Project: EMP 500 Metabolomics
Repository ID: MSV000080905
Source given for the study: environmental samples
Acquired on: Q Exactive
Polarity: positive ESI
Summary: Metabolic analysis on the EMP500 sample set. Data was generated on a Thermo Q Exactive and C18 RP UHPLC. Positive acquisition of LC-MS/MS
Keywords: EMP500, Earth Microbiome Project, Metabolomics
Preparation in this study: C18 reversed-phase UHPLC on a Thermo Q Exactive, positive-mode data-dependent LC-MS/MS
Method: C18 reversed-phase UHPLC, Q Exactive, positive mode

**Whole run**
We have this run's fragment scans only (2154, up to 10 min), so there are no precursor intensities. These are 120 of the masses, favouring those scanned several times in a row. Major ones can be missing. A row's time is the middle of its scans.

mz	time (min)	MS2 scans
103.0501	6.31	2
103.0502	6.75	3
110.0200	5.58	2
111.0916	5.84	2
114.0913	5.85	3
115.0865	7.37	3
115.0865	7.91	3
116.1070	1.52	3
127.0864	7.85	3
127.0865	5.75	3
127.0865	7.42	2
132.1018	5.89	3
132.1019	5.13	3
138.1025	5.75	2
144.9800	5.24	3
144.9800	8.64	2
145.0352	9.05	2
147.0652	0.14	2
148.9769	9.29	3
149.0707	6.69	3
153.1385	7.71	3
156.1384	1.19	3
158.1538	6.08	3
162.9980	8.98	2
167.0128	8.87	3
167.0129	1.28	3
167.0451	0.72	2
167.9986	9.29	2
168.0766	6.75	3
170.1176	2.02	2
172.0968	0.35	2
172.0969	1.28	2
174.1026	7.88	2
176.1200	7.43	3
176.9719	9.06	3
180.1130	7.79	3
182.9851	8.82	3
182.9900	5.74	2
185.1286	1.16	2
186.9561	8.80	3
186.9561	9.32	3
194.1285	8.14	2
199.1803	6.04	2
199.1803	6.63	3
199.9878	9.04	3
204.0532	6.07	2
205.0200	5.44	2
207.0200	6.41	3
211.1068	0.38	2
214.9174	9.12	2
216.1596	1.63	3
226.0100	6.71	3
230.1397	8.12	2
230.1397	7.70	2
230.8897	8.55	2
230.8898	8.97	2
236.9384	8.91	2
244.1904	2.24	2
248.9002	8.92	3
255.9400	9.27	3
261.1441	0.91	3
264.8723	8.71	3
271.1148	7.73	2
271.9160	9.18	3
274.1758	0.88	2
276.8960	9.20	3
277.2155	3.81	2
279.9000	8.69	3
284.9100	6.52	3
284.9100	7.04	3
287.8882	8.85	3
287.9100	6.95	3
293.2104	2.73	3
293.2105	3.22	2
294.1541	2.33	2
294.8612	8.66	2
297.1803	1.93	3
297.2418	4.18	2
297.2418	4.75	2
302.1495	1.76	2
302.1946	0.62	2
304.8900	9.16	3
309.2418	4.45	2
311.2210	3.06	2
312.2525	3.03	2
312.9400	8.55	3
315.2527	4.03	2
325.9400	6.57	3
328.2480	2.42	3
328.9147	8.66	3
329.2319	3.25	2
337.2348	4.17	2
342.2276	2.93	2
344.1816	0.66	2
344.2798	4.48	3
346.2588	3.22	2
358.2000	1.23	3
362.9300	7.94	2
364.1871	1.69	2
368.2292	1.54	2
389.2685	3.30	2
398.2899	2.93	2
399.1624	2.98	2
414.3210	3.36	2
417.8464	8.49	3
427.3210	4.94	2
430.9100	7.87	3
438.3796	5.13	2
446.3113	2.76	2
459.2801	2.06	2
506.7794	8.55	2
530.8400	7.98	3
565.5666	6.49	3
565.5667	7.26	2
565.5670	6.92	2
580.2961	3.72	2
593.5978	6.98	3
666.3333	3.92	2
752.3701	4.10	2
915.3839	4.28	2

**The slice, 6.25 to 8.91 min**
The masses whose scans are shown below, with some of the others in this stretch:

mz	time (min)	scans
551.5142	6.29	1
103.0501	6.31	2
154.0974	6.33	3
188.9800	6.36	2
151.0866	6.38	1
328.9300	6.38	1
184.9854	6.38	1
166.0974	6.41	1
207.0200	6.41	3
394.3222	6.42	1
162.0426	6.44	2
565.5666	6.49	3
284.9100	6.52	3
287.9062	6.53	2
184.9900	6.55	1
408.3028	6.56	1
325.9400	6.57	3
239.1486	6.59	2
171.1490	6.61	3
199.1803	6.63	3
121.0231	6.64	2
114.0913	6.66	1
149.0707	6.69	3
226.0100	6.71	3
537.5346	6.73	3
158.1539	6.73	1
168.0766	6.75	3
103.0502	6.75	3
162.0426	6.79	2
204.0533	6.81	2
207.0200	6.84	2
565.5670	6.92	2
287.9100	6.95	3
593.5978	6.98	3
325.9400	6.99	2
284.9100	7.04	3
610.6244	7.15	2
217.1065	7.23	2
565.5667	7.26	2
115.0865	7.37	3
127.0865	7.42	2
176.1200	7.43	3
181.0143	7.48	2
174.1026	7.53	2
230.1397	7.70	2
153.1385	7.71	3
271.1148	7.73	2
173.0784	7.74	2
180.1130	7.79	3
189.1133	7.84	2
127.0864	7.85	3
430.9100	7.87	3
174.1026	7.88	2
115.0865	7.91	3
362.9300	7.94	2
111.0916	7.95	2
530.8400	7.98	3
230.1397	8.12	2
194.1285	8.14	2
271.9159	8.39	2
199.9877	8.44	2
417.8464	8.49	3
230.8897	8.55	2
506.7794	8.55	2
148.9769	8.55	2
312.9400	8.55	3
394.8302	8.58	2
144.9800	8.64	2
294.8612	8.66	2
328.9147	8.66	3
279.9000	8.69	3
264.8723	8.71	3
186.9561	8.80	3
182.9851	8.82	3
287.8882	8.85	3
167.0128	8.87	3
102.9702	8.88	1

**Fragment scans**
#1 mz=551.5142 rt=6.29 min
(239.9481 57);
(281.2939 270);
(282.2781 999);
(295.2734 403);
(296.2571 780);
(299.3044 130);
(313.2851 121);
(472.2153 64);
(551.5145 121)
Tentative composition C34H67N2O3+. Estimated probability 0.84.
Annotated peaks:
281.2939 = C18H37N2+
282.2781 = C18H36NO+
295.2734 = C18H35N2O+
296.2571 = C18H34NO2+
299.3044 = C18H39N2O+
313.2851 = C18H37N2O2+
551.5145 = C34H67N2O3+ (precursor)

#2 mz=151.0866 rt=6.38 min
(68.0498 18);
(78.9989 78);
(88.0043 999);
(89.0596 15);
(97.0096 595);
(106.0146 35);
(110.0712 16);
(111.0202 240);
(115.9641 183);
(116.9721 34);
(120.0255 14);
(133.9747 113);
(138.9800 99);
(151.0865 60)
Tentative composition C8H11N2O+. Some main peaks are unassigned, so the spectrum may be mixed.

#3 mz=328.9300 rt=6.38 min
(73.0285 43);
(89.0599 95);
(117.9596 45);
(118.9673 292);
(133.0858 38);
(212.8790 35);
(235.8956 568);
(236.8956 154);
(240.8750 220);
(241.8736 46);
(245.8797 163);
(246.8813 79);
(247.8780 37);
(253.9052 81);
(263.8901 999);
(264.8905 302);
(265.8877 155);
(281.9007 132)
Likely inorganic or metal-containing ion. Estimated probability 0.80.

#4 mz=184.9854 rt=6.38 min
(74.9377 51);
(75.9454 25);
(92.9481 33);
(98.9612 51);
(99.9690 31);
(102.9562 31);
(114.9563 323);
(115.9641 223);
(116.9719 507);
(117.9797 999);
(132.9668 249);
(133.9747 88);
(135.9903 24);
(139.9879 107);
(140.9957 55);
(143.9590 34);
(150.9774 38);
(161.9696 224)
Likely inorganic or metal-containing ion. Estimated probability 0.80.

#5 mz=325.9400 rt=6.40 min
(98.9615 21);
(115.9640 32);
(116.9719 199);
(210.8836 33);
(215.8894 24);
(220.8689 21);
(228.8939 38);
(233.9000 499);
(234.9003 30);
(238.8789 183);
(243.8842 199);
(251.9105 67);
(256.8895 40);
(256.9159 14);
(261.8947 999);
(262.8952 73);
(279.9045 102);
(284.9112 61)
Likely inorganic or metal-containing ion. Estimated probability 0.80.

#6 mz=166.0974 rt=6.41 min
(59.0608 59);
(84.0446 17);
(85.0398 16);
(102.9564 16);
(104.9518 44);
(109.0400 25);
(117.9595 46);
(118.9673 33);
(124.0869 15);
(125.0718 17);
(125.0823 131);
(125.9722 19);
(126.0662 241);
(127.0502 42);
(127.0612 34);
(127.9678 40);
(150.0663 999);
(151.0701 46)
Tentative composition C8H12N3O+. Estimated probability 0.53.
Annotated peaks:
59.0608 = C2H7N2+
126.0662 = C5H8N3O+
150.0663 = C7H8N3O+

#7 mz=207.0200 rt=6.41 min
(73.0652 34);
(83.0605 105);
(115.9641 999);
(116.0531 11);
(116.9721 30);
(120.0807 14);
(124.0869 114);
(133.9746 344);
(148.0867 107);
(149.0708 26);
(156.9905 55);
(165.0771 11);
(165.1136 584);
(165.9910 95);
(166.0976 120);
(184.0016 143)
Not annotated.

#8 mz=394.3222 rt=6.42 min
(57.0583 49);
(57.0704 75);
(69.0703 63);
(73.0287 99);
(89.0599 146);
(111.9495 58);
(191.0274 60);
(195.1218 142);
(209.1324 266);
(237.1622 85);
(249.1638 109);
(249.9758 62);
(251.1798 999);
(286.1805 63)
Candidate ion formulas, none certain: C26H40N3+ 0.09. Low-mass fragments fit 89.0599 C4H9O2+, 73.0287 C3H5O2+, 69.0703 C5H9+, 57.0704 C4H9+.

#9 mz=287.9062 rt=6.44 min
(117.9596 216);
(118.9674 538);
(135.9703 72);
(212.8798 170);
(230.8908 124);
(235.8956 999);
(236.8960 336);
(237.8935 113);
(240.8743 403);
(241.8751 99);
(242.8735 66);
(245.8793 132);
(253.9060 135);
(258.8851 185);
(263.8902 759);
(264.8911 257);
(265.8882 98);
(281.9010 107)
Likely inorganic or metal-containing ion. Estimated probability 0.80.

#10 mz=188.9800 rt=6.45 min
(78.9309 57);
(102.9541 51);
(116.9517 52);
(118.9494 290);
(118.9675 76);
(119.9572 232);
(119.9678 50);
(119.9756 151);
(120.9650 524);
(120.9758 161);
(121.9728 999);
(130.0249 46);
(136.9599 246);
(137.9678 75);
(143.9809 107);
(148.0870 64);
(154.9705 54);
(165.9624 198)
Likely inorganic or metal-containing ion. Estimated probability 0.80.

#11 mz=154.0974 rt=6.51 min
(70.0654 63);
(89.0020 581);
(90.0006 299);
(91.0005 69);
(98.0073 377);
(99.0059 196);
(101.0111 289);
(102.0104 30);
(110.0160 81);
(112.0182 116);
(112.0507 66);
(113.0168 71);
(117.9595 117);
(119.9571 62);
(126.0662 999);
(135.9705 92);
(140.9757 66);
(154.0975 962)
C7H12N3O+; most likely C7H11N3O as [M+H]+. No structure assigned. Some main peaks are unassigned, so the spectrum may be mixed.

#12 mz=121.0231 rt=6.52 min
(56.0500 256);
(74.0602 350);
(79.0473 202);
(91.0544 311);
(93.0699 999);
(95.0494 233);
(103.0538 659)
Unassigned.

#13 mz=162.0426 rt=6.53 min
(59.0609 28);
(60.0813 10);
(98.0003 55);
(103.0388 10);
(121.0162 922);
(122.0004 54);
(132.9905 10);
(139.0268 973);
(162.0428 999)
Reads as calcium adduct ion (CaC2H10N4O2+). Estimated probability 0.67.

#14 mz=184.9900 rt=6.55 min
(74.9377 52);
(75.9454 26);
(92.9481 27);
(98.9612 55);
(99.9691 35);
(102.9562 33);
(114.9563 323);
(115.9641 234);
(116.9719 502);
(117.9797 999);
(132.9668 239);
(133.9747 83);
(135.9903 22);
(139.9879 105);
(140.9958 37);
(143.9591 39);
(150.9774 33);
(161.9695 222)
Likely inorganic or metal-containing ion. Estimated probability 0.80.

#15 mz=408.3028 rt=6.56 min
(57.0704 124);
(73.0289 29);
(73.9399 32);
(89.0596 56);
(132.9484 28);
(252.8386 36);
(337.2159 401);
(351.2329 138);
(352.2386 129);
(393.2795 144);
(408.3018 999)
Low-mass fragments fit 89.0596 C4H9O2+, 73.0289 C3H5O2+, 57.0704 C4H9+.

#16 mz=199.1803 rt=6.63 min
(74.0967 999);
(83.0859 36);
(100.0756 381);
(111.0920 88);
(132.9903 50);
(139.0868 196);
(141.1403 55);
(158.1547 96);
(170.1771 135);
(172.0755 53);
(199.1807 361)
C11H23N2O+; most likely C11H22N2O as [M+H]+. No structure assigned. Estimated probability 0.85.
Annotated peaks:
74.0967 = C4H12N+
100.0756 = C5H10NO+
111.0920 = C6H11N2+
158.1547 = C9H20NO+
199.1807 = C11H23N2O+ (precursor)
Structure candidates for C11H22N2O [M+H]+, most likely first:
3-cyclohexyl-1,1-diethylurea, CCN(CC)C(=O)NC1CCCCC1 (0.36)
not listed (0.64)

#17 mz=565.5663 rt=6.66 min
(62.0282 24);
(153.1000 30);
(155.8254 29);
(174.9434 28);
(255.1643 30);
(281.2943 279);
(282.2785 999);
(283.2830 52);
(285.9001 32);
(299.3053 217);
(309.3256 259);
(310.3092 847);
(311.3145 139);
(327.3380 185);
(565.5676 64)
Likely N-[2-(hexadecanoylamino)ethyl]octadecanamide, CCCCCCCCCCCCCCCCCC(=O)NCCNC(=O)CCCCCCCCCCCCCCC or a close isomer (C36H72N2O2, [M+H]+). Estimated probability 0.73.
Annotated peaks:
281.2943 = C18H37N2+
282.2785 = C18H36NO+
299.3053 = C18H39N2O+
309.3256 = C20H41N2+
310.3092 = C20H40NO+
327.3380 = C20H43N2O+
565.5676 = C36H73N2O2+ (precursor)

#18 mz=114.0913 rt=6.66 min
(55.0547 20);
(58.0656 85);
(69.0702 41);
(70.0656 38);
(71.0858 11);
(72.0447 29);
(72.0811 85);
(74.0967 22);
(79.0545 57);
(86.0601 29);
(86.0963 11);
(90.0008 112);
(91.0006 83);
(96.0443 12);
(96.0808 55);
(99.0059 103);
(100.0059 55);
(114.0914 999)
C6H12NO+; most likely C6H11NO as [M+H]+. No structure assigned. Estimated probability 0.75.
Annotated peaks:
55.0547 = C4H7+
58.0656 = C3H8N+
69.0702 = C5H9+
70.0656 = C4H8N+
71.0858 = C5H11+
72.0447 = C3H6NO+
72.0811 = C4H10N+
79.0545 = C6H7+
86.0601 = C4H8NO+
86.0963 = C5H12N+
96.0808 = C6H10N+
114.0914 = C6H12NO+ (precursor)
Structure candidates for C6H11NO [M+H]+, most likely first:
Caprolactam, OC1=NCCCCC1 (0.10)
3-iminohexan-2-one, CCCC(=N)C(C)=O (0.07)
not listed (0.83)

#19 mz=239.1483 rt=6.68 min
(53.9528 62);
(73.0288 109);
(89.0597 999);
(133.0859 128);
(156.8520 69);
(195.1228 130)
Likely pentaethylene glycol, OCCOCCOCCOCCOCCO (C10H22O6, [M+H]+). Estimated probability 0.86.
Annotated peaks:
73.0288 = C3H5O2+
89.0597 = C4H9O2+
133.0859 = C6H13O3+
195.1228 = C8H19O5+
Structure candidates for C10H22O6 [M+H]+, most likely first:
pentaethylene glycol, OCCOCCOCCOCCOCCO (0.86)
not listed (0.14)

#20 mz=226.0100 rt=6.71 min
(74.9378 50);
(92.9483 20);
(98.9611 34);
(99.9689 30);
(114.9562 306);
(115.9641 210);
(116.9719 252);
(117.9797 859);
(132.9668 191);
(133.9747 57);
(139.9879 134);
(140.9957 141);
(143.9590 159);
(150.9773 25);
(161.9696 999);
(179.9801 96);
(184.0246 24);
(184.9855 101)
Likely inorganic or metal-containing ion. Estimated probability 0.80.

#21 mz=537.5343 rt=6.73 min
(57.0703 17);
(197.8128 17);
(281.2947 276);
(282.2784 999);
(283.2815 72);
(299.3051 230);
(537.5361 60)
Tentatively N-[2-(hexadecanoylamino)ethyl]hexadecanamide, CCCCCCCCCCCCCCCC(=O)NCCNC(=O)CCCCCCCCCCCCCCC or a related isomer (C34H68N2O2, [M+H]+). Estimated probability 0.68.
Annotated peaks:
281.2947 = C18H37N2+
282.2784 = C18H36NO+
299.3051 = C18H39N2O+
537.5361 = C34H69N2O2+ (precursor)

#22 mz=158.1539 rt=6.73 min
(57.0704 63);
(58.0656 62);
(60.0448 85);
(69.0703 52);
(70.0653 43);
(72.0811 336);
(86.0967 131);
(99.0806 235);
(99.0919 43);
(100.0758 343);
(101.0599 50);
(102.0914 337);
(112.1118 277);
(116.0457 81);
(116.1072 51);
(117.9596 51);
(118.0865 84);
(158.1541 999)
C9H20NO+; most likely C9H19NO as [M+H]+. No structure assigned. Estimated probability 0.82.
Annotated peaks:
57.0704 = C4H9+
58.0656 = C3H8N+
60.0448 = C2H6NO+
69.0703 = C5H9+
70.0653 = C4H8N+
72.0811 = C4H10N+
86.0967 = C5H12N+
99.0806 = C6H11O+
100.0758 = C5H10NO+
102.0914 = C5H12NO+
112.1118 = C7H14N+
116.1072 = C6H14NO+
158.1541 = C9H20NO+ (precursor)

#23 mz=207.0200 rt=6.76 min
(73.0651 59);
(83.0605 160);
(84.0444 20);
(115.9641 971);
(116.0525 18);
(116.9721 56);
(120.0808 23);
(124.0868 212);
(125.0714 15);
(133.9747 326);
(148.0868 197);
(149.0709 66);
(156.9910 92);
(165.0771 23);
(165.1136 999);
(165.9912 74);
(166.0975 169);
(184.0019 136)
Unknown.

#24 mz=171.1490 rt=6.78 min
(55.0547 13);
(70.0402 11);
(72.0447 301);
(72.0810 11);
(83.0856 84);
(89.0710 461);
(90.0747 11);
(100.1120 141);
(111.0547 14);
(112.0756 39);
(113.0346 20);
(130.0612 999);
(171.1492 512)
C9H19N2O+; most likely C9H18N2O as [M+H]+. No structure assigned.

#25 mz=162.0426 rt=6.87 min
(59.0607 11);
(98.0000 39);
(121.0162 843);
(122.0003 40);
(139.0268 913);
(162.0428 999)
Reads as calcium adduct ion (CaC2H10N4O2+). Estimated probability 0.67.

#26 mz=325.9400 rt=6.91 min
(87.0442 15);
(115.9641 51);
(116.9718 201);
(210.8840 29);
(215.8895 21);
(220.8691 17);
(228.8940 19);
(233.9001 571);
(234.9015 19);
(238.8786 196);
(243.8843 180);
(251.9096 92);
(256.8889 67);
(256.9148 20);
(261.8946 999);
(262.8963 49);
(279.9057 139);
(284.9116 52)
Likely inorganic or metal-containing ion. Estimated probability 0.80.

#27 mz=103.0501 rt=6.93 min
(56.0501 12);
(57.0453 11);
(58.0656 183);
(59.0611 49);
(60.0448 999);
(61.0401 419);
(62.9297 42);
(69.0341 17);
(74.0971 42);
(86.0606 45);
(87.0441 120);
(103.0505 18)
Likely Acetylurea, CC(=O)NC(N)=O (C3H6N2O2, [M+H]+). Estimated probability 0.80.
Annotated peaks:
59.0611 = C2H7N2+
60.0448 = C2H6NO+
103.0505 = C3H7N2O2+ (precursor)
Structure candidates for C3H6N2O2 [M+H]+, most likely first:
Acetylurea, CC(=O)NC(N)=O (0.80)
not listed (0.20)

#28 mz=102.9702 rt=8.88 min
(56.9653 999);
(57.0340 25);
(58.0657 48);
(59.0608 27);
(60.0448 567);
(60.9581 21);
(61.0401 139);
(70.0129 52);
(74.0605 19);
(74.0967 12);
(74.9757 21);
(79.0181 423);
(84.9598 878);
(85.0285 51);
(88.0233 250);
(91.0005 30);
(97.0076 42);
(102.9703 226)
Mass differences fit H2O to 84.9598, CH2O2 to 56.9653.

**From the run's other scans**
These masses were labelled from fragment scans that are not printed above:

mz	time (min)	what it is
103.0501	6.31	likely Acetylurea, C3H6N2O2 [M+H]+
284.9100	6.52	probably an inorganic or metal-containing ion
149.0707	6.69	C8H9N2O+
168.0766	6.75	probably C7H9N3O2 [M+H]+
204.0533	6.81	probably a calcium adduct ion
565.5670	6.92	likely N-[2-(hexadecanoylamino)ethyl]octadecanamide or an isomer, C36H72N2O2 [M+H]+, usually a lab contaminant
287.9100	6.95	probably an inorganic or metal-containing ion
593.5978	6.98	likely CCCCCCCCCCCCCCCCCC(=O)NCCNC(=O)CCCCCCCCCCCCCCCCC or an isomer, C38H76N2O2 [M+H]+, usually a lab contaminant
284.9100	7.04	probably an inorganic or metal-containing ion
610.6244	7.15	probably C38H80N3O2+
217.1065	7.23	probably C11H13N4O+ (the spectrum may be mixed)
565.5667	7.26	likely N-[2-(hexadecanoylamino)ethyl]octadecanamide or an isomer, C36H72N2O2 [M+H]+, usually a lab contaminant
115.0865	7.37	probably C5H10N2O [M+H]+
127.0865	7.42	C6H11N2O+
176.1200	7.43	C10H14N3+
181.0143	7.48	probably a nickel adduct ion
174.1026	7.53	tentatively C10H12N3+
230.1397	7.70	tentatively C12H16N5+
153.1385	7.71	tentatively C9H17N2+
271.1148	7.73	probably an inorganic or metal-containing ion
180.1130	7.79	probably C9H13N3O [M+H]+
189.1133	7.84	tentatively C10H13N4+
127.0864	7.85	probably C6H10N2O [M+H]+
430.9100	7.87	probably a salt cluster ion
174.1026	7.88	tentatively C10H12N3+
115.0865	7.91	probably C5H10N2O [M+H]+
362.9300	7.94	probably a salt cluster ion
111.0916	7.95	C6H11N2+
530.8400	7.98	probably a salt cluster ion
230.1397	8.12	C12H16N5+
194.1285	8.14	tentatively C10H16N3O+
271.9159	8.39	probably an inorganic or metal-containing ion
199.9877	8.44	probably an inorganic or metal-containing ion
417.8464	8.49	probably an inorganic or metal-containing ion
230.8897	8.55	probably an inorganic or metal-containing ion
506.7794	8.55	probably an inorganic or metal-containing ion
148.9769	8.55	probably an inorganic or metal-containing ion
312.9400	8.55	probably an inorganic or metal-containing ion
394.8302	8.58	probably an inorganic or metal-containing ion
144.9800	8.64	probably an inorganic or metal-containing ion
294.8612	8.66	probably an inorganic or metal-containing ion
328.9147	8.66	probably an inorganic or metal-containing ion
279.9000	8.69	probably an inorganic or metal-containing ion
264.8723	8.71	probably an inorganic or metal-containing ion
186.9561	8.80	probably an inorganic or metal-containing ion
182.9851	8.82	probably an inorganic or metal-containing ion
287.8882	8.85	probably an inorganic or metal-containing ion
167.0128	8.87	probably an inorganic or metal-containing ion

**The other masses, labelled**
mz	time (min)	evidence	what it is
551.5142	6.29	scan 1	tentatively C34H67N2O3+
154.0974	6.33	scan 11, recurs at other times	probably C7H11N3O [M+H]+ (the spectrum may be mixed) (perhaps background, or a peak's tail)
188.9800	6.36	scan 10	probably an inorganic or metal-containing ion
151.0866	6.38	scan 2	tentatively C8H11N2O+ (the spectrum may be mixed)
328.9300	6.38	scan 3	probably an inorganic or metal-containing ion
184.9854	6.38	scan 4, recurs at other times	probably an inorganic or metal-containing ion (perhaps background, or a peak's tail)
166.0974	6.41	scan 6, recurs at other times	tentatively C8H12N3O+ (perhaps background, or a peak's tail)
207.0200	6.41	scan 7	unassigned
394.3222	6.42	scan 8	unassigned
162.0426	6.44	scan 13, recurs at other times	probably a calcium adduct ion (perhaps background, or a peak's tail)
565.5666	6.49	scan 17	likely N-[2-(hexadecanoylamino)ethyl]octadecanamide or an isomer, C36H72N2O2 [M+H]+, usually a lab contaminant
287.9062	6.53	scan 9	probably an inorganic or metal-containing ion
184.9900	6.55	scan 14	probably an inorganic or metal-containing ion
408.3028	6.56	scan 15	unassigned
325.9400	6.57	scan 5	probably an inorganic or metal-containing ion
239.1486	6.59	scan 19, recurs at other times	likely pentaethylene glycol, C10H22O6 [M+H]+, usually a lab contaminant (perhaps background, or a peak's tail)
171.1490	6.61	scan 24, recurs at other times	probably C9H18N2O [M+H]+ (perhaps background, or a peak's tail)
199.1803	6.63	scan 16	probably C11H22N2O [M+H]+
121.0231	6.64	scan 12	unassigned
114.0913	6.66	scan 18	probably C6H11NO [M+H]+
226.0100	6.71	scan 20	probably an inorganic or metal-containing ion
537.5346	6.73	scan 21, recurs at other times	tentatively N-[2-(hexadecanoylamino)ethyl]hexadecanamide or an isomer, C34H68N2O2 [M+H]+, usually a lab contaminant (perhaps background, or a peak's tail)
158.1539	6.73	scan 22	probably C9H19NO [M+H]+
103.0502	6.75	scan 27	likely Acetylurea, C3H6N2O2 [M+H]+
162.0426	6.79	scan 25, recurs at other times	probably a calcium adduct ion (perhaps background, or a peak's tail)
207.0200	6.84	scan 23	unassigned
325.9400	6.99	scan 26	probably an inorganic or metal-containing ion
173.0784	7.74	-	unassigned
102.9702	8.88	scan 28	unassigned